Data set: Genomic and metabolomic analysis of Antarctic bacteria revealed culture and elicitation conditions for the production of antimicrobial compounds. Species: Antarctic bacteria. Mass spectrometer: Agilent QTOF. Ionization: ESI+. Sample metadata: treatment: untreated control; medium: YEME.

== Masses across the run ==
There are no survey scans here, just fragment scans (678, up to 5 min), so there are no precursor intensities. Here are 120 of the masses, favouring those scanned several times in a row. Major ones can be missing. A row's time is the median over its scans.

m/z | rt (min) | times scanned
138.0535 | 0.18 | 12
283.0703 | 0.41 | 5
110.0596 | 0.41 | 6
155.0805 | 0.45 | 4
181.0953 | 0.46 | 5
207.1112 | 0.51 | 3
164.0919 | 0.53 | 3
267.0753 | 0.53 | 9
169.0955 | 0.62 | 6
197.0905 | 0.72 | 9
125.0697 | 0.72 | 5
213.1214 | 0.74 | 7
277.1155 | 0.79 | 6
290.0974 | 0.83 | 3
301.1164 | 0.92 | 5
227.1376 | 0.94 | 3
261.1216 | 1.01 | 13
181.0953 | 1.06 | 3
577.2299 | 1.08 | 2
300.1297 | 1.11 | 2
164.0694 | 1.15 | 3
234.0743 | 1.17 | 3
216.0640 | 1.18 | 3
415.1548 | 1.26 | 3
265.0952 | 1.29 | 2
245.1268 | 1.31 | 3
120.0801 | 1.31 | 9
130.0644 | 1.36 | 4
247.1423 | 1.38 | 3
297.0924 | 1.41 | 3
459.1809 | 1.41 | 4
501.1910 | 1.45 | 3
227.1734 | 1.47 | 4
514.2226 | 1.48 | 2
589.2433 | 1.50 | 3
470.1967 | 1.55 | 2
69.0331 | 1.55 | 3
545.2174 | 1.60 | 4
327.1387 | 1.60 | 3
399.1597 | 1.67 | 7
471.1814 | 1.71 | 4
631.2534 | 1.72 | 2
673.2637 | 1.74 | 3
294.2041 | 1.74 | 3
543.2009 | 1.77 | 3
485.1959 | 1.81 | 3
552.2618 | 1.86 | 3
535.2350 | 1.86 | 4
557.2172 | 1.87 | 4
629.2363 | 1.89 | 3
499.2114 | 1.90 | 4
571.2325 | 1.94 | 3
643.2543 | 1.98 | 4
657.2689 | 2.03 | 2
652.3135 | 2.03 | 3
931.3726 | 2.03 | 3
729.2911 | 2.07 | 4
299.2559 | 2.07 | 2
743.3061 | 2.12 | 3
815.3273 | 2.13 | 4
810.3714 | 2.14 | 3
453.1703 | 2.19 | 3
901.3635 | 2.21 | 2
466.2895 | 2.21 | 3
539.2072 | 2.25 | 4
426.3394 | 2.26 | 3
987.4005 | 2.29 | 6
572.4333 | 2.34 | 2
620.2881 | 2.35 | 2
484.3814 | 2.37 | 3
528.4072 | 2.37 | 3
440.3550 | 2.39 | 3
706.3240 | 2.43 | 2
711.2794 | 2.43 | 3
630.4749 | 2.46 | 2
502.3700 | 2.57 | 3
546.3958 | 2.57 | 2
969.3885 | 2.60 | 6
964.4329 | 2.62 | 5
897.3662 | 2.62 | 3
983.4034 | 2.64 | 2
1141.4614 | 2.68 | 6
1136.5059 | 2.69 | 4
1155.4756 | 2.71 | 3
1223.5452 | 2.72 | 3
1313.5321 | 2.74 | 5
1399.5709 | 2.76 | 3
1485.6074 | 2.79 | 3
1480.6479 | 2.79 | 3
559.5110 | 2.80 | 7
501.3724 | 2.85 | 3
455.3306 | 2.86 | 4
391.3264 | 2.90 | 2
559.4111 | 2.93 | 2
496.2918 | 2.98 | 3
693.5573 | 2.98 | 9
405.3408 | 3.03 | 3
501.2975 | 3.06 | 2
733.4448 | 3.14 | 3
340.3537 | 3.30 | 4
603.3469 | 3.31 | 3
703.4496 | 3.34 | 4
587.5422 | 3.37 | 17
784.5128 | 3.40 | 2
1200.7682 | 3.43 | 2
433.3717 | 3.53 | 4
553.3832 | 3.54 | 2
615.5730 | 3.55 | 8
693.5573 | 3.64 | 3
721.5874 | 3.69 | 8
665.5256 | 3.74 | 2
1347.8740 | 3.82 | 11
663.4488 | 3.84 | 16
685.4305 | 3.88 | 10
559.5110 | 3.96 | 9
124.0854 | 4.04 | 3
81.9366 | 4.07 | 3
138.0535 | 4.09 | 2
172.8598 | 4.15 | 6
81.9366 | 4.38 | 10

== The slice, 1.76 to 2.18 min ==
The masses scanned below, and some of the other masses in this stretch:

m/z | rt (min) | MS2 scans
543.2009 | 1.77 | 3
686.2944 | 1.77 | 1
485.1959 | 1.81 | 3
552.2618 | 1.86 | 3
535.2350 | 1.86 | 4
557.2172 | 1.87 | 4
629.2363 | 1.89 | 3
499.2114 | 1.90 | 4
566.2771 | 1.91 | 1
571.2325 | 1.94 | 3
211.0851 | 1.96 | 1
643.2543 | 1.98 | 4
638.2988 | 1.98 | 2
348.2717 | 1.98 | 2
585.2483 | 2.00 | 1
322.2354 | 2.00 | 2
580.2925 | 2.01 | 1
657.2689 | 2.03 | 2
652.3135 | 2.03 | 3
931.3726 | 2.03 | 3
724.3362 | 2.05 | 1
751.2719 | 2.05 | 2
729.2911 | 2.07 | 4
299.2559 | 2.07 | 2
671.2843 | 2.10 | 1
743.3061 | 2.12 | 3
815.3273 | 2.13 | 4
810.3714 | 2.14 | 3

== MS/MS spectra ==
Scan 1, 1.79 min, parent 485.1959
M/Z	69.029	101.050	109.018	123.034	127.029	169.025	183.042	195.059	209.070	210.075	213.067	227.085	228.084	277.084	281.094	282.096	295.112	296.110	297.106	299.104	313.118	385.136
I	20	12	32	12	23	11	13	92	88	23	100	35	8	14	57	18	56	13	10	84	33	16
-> Composition C21H34NaO11+; not identified further. A better scan would help confirm this. Much of the strong signal is not assigned to this ion.

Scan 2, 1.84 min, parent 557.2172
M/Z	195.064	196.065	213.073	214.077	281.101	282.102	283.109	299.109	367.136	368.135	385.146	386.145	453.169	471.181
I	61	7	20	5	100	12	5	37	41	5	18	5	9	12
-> [M+Na]+ of C24H38O13, probably CC(O)CC(=O)OC(C)CC(=O)OC(C)CC(=O)OC(C)CC(=O)OC(C)CC(=O)OC(C)CC(=O)O. Likely class: Carboxylic acids and derivatives.
Candidates for C24H38O13 [M+Na]+, with the chance of each: 78% CC(O)CC(=O)OC(C)CC(=O)OC(C)CC(=O)OC(C)CC(=O)OC(C)CC(=O)OC(C)CC(=O)O; 22% other

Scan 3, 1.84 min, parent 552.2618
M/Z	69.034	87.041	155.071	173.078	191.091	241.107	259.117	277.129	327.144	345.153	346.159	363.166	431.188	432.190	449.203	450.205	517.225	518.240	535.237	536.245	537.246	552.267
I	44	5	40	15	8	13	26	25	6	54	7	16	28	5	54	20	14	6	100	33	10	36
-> Appears at about the same time as scan 2, and together they fit one molecule, C24H38O13, as [M+Na]+ there and [M+NH4]+ here. Losses from the precursor: NH3 to 535.237, H2O + NH3 to 517.225. [M+NH4]+ of C24H38O13, probably CC(O)CC(=O)OC(C)CC(=O)OC(C)CC(=O)OC(C)CC(=O)OC(C)CC(=O)OC(C)CC(=O)O. Likely class: Carboxylic acids and derivatives.
Candidates for C24H38O13 [M+NH4]+, with the chance of each: 74% CC(O)CC(=O)OC(C)CC(=O)OC(C)CC(=O)OC(C)CC(=O)OC(C)CC(=O)OC(C)CC(=O)O; 26% other

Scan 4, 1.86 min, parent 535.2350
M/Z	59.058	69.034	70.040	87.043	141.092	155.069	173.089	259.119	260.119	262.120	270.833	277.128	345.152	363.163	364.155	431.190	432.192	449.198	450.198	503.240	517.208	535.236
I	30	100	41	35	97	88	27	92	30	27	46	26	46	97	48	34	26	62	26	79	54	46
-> Comes out with scan 2, and the two masses fit one molecule, C24H38O13, as [M+Na]+ there and [M+H]+ here. [M+H]+ of C24H38O13; best candidate, uncertain: CC(O)CC(=O)OC(C)CC(=O)OC(C)CC(=O)OC(C)CC(=O)OC(C)CC(=O)OC(C)CC(=O)O. A better scan would help confirm this.
Candidates for C24H38O13 [M+H]+, with the chance of each: 69% CC(O)CC(=O)OC(C)CC(=O)OC(C)CC(=O)OC(C)CC(=O)OC(C)CC(=O)OC(C)CC(=O)O; 31% other

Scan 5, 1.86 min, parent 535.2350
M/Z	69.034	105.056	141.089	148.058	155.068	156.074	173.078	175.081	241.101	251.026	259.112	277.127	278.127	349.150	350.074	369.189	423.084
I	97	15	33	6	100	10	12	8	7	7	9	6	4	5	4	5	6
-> Comes out with scan 2, and together they fit one molecule, C24H38O13, as [M+Na]+ there and [M+H]+ here. The ion is then C24H39O13+.

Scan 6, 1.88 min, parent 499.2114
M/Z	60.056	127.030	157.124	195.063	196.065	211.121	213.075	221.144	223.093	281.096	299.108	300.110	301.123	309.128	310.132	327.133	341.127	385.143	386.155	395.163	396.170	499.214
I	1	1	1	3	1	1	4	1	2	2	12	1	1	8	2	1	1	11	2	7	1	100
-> Likely formula C22H36O11 ([M+Na]+, ion C22H36NaO11+). Likely class: Carboxylic acids and derivatives. A better scan would help confirm this.
Candidates for C22H36O11 [M+Na]+, with the chance of each: 18% CCOC(=O)CC(C)OC(=O)CC(C)OC(=O)CC(C)OC(=O)CC(C)OC(=O)CC(C)O (in silico); 82% other

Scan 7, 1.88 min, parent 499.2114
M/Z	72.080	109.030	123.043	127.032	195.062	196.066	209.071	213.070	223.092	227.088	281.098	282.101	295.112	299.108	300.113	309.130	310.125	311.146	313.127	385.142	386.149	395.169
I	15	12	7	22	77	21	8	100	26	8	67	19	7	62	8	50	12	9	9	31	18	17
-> Assigned ions: 213.070 C17H9+, 195.062 C8H12NaO4+. Likely formula C22H36O11 ([M+Na]+, ion C22H36NaO11+). Likely class: Carboxylic acids and derivatives.
Candidates for C22H36O11 [M+Na]+, with the chance of each: 20% CCOC(=O)CC(C)OC(=O)CC(C)OC(=O)CC(C)OC(=O)CC(C)OC(=O)CC(C)O (in silico); 80% other

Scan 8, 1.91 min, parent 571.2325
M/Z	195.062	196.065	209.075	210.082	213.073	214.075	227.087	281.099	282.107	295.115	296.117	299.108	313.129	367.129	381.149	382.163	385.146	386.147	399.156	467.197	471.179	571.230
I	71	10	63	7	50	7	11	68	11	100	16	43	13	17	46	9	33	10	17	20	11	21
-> Assigned ions: 213.073 C8H14NaO5+, 195.062 C8H12NaO4+. Likely formula C25H40O13 ([M+Na]+, ion C25H40NaO13+). Likely class: Carboxylic acids and derivatives.
Candidates for C25H40O13 [M+Na]+, with the chance of each: 18% COC(=O)CC(C)OC(=O)CC(C)OC(=O)CC(C)OC(=O)CC(C)OC(=O)CC(C)OC(=O)CC(C)O (in silico); 4% CCC(O)C(=O)OC(CC)C(=O)OC(CC)C(=O)OC(CC)C(=O)OC(CC)C(=O)OC(CC)C(=O)OC; 78% other

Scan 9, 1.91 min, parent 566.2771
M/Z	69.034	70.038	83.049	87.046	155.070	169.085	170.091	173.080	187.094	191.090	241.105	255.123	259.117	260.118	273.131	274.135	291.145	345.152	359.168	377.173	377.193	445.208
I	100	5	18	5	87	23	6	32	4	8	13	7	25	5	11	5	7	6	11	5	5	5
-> Comes out with scan 8, and the two masses fit one molecule, C25H40O13, as [M+Na]+ there and [M+NH4]+ here. The ion is then C25H44NO13+.
Candidates for C25H40O13 [M+NH4]+, with the chance of each: 20% COC(=O)CC(C)OC(=O)CC(C)OC(=O)CC(C)OC(=O)CC(C)OC(=O)CC(C)OC(=O)CC(C)O (in silico); 80% other

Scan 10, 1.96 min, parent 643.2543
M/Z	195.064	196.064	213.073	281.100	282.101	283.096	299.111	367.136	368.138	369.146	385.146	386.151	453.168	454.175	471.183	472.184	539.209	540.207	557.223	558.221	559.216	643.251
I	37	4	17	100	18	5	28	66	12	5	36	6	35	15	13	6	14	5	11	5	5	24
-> [M+Na]+ of C28H44O15, probably CC(O)CC(=O)OC(C)CC(=O)OC(C)CC(=O)OC(C)CC(=O)OC(C)CC(=O)OC(C)CC(=O)OC(C)CC(=O)O. Likely class: Carboxylic acids and derivatives.
Candidates for C28H44O15 [M+Na]+, with the chance of each: 79% CC(O)CC(=O)OC(C)CC(=O)OC(C)CC(=O)OC(C)CC(=O)OC(C)CC(=O)OC(C)CC(=O)OC(C)CC(=O)O; 21% other

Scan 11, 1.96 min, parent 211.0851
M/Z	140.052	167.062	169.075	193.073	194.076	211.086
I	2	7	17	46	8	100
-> Losses from the precursor: C2H2O to 169.075. Composition C13H11N2O+; not identified further. A better scan would help confirm this.

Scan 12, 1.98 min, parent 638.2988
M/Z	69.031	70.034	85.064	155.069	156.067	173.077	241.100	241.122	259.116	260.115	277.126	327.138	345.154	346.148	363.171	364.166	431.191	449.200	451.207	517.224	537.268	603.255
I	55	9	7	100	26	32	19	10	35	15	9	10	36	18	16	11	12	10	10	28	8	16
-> Appears at about the same time as scan 10, and the two masses fit one molecule, C28H44O15, as [M+Na]+ there and [M+NH4]+ here. [M+NH4]+ of C28H44O15; best candidate, uncertain: CC(O)CC(=O)OC(C)CC(=O)OC(C)CC(=O)OC(C)CC(=O)OC(C)CC(=O)OC(C)CC(=O)OC(C)CC(=O)O. Likely class: Carboxylic acids and derivatives. A better scan would help confirm this.
Candidates for C28H44O15 [M+NH4]+, with the chance of each: 69% CC(O)CC(=O)OC(C)CC(=O)OC(C)CC(=O)OC(C)CC(=O)OC(C)CC(=O)OC(C)CC(=O)OC(C)CC(=O)O; 31% other

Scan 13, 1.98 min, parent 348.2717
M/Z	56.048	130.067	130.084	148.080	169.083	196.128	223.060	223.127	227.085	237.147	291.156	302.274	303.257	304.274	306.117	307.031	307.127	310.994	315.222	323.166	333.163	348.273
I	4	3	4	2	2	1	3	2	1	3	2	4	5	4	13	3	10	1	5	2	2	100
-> Best ion formula, uncertain: C18H38NO5+. Another ion of the same compound would help confirm this.

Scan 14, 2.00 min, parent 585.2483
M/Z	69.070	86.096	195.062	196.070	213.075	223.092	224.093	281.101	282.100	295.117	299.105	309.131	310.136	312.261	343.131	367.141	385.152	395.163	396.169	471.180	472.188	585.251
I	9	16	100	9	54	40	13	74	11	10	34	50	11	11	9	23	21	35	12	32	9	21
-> Small ions: 86.096 C5H12N+, 69.070 C5H9+. Possible markers: 86.096 (leucine or isoleucine immonium).

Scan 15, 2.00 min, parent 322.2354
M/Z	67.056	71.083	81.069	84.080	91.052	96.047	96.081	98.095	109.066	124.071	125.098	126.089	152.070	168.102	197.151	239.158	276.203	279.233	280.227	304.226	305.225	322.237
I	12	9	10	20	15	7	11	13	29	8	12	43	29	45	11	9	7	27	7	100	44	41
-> Assigned product ions: 304.226 C19H30NO2+, 279.233 C18H31O2+, 168.102 C9H14NO2+, 152.070 C8H10NO2+, 109.066 C7H9O+, 84.080 C5H10N+. Composition C19H32NO3+; not identified further.

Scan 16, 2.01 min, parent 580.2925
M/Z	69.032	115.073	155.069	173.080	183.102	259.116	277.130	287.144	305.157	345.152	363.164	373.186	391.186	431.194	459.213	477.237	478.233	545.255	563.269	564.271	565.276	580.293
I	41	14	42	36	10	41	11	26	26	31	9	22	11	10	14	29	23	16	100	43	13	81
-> Composition C26H46NO13+; not identified further. Likely class: Carboxylic acids and derivatives. Another ion of the same compound would help confirm this.

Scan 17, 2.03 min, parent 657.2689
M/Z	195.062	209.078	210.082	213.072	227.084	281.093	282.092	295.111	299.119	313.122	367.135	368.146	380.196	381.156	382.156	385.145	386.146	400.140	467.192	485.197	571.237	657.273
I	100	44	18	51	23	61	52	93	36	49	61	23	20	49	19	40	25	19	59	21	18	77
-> Likely formula C29H46O15 ([M+Na]+, ion C29H46NaO15+). Likely class: Carboxylic acids and derivatives. Another ion of the same compound would help confirm this.

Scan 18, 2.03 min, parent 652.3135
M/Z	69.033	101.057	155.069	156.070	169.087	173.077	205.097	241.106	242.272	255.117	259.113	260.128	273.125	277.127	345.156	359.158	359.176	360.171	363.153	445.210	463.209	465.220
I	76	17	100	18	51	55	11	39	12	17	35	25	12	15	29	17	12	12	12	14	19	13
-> Appears at about the same time as scan 17, and together they fit one molecule, C29H46O15, as [M+Na]+ there and [M+NH4]+ here. That would make the ion C29H50NO15+.

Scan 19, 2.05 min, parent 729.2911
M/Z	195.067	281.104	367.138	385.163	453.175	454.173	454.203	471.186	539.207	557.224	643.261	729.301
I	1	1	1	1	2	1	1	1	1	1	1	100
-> Likely formula C32H50O17 ([M+Na]+, ion C32H50NaO17+). Likely class: Carboxylic acids and derivatives. A better scan would help confirm this.
Candidates for C32H50O17 [M+Na]+, with the chance of each: 21% CC(O)CC(=O)OC(C)CC(=O)OC(C)CC(=O)OC(C)CC(=O)OC(C)CC(=O)OC(C)CC(=O)OC(C)CC(=O)OC(C)CC(=O)O (in silico); 79% other

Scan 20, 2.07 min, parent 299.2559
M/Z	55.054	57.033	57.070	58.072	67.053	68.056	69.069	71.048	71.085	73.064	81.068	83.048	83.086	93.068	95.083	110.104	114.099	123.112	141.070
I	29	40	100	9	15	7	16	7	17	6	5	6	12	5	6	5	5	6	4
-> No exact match. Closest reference: MG 14:0 ([M+H-H2O]+ 285.2424), shifted by +14.0157 (+CH2). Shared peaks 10, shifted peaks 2. That gives C18H35O3+. The formula is firmer than the structure.

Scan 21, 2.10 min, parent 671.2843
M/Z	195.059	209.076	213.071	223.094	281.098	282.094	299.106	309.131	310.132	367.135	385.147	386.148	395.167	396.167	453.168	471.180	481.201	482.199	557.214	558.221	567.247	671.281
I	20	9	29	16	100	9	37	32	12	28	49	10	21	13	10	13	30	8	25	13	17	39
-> Likely formula C30H48O15 ([M+Na]+, ion C30H48NaO15+).

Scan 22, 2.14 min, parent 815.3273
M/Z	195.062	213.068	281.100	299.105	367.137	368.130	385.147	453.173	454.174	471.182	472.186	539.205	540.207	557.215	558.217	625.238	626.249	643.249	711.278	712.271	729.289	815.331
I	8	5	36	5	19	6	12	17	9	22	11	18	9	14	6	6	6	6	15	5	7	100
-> [M+Na]+ of C36H56O19, probably CC(O)CC(=O)OC(C)CC(=O)OC(C)CC(=O)OC(C)CC(=O)OC(C)CC(=O)OC(C)CC(=O)OC(C)CC(=O)OC(C)CC(=O)OC(C)CC(=O)O. Likely class: Carboxylic acids and derivatives.
Candidates for C36H56O19 [M+Na]+, with the chance of each: 75% CC(O)CC(=O)OC(C)CC(=O)OC(C)CC(=O)OC(C)CC(=O)OC(C)CC(=O)OC(C)CC(=O)OC(C)CC(=O)OC(C)CC(=O)OC(C)CC(=O)O; 25% other

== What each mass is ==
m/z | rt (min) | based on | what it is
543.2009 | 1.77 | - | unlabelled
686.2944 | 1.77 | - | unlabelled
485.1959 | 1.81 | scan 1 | probably C21H34NaO11+ (the spectrum may be mixed)
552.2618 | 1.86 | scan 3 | likely CC(O)CC(=O)OC(C)CC(=O)OC(C)CC(=O)OC(C)CC(=O)OC(C)CC(=O)OC(C)CC(=O)O, C24H38O13 [M+NH4]+, usually a lab contaminant
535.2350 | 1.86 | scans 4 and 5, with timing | probably [M+H]+ of the molecule that gives 552.2618 (C24H38O13), usually a lab contaminant
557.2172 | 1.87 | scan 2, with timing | probably [M+Na]+ of the molecule that gives 552.2618 (C24H38O13), usually a lab contaminant
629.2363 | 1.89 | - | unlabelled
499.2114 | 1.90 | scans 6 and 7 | probably C22H36O11 [M+Na]+
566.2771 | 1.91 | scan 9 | probably C25H40O13 [M+NH4]+
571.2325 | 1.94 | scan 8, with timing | probably [M+Na]+ of the molecule that gives 566.2771 (C25H40O13)
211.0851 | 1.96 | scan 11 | probably C13H11N2O+
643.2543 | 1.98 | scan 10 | likely CC(O)CC(=O)OC(C)CC(=O)OC(C)CC(=O)OC(C)CC(=O)OC(C)CC(=O)OC(C)CC(=O)OC(C)CC(=O)O, C28H44O15 [M+Na]+, usually a lab contaminant
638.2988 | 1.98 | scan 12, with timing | probably [M+NH4]+ of the molecule that gives 643.2543 (C28H44O15), usually a lab contaminant
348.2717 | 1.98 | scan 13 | tentatively C18H38NO5+
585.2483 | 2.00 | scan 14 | unlabelled
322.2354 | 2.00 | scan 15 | C19H32NO3+
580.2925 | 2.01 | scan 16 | probably C26H46NO13+
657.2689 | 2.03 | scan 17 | probably C29H46O15 [M+Na]+
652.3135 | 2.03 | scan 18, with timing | probably [M+NH4]+ of the molecule that gives 657.2689 (C29H46O15)
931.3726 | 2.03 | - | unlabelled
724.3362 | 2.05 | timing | probably [M+NH4]+ of the molecule that gives 729.2911 (C32H50O17)
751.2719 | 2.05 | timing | probably [M+2Na-H]+ of the molecule that gives 729.2911 (C32H50O17)
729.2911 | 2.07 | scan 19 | probably C32H50O17 [M+Na]+
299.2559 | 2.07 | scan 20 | C18H35O3+
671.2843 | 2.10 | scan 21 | probably C30H48O15 [M+Na]+
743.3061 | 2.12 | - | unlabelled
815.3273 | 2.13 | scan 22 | likely CC(O)CC(=O)OC(C)CC(=O)OC(C)CC(=O)OC(C)CC(=O)OC(C)CC(=O)OC(C)CC(=O)OC(C)CC(=O)OC(C)CC(=O)OC(C)CC(=O)O, C36H56O19 [M+Na]+, usually a lab contaminant
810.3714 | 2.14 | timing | probably [M+NH4]+ of the molecule that gives 815.3273 (C36H56O19), usually a lab contaminant

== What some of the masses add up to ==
- At 1.86 min, 3 masses probably come from one molecule, likely CC(O)CC(=O)OC(C)CC(=O)OC(C)CC(=O)OC(C)CC(=O)OC(C)CC(=O)OC(C)CC(=O)O (C24H38O13), usually a lab contaminant: 552.2618 [M+NH4]+, 535.2350 [M+H]+ and 557.2172 [M+Na]+.
- At 1.91 min, 2 masses probably come from one molecule, C25H40O13: 566.2771 [M+NH4]+ and 571.2325 [M+Na]+.
- At 1.98 min, 2 masses probably come from one molecule, likely CC(O)CC(=O)OC(C)CC(=O)OC(C)CC(=O)OC(C)CC(=O)OC(C)CC(=O)OC(C)CC(=O)OC(C)CC(=O)O (C28H44O15), usually a lab contaminant: 643.2543 [M+Na]+ and 638.2988 [M+NH4]+.
- At 2.03 min, 2 masses probably come from one molecule, C29H46O15: 657.2689 [M+Na]+ and 652.3135 [M+NH4]+.
- At 2.07 min, 3 masses probably come from one molecule, C32H50O17: 729.2911 [M+Na]+, 724.3362 [M+NH4]+ and 751.2719 [M+2Na-H]+.
- At 2.13 min, 2 masses probably come from one molecule, likely CC(O)CC(=O)OC(C)CC(=O)OC(C)CC(=O)OC(C)CC(=O)OC(C)CC(=O)OC(C)CC(=O)OC(C)CC(=O)OC(C)CC(=O)OC(C)CC(=O)O (C36H56O19), usually a lab contaminant: 815.3273 [M+Na]+ and 810.3714 [M+NH4]+.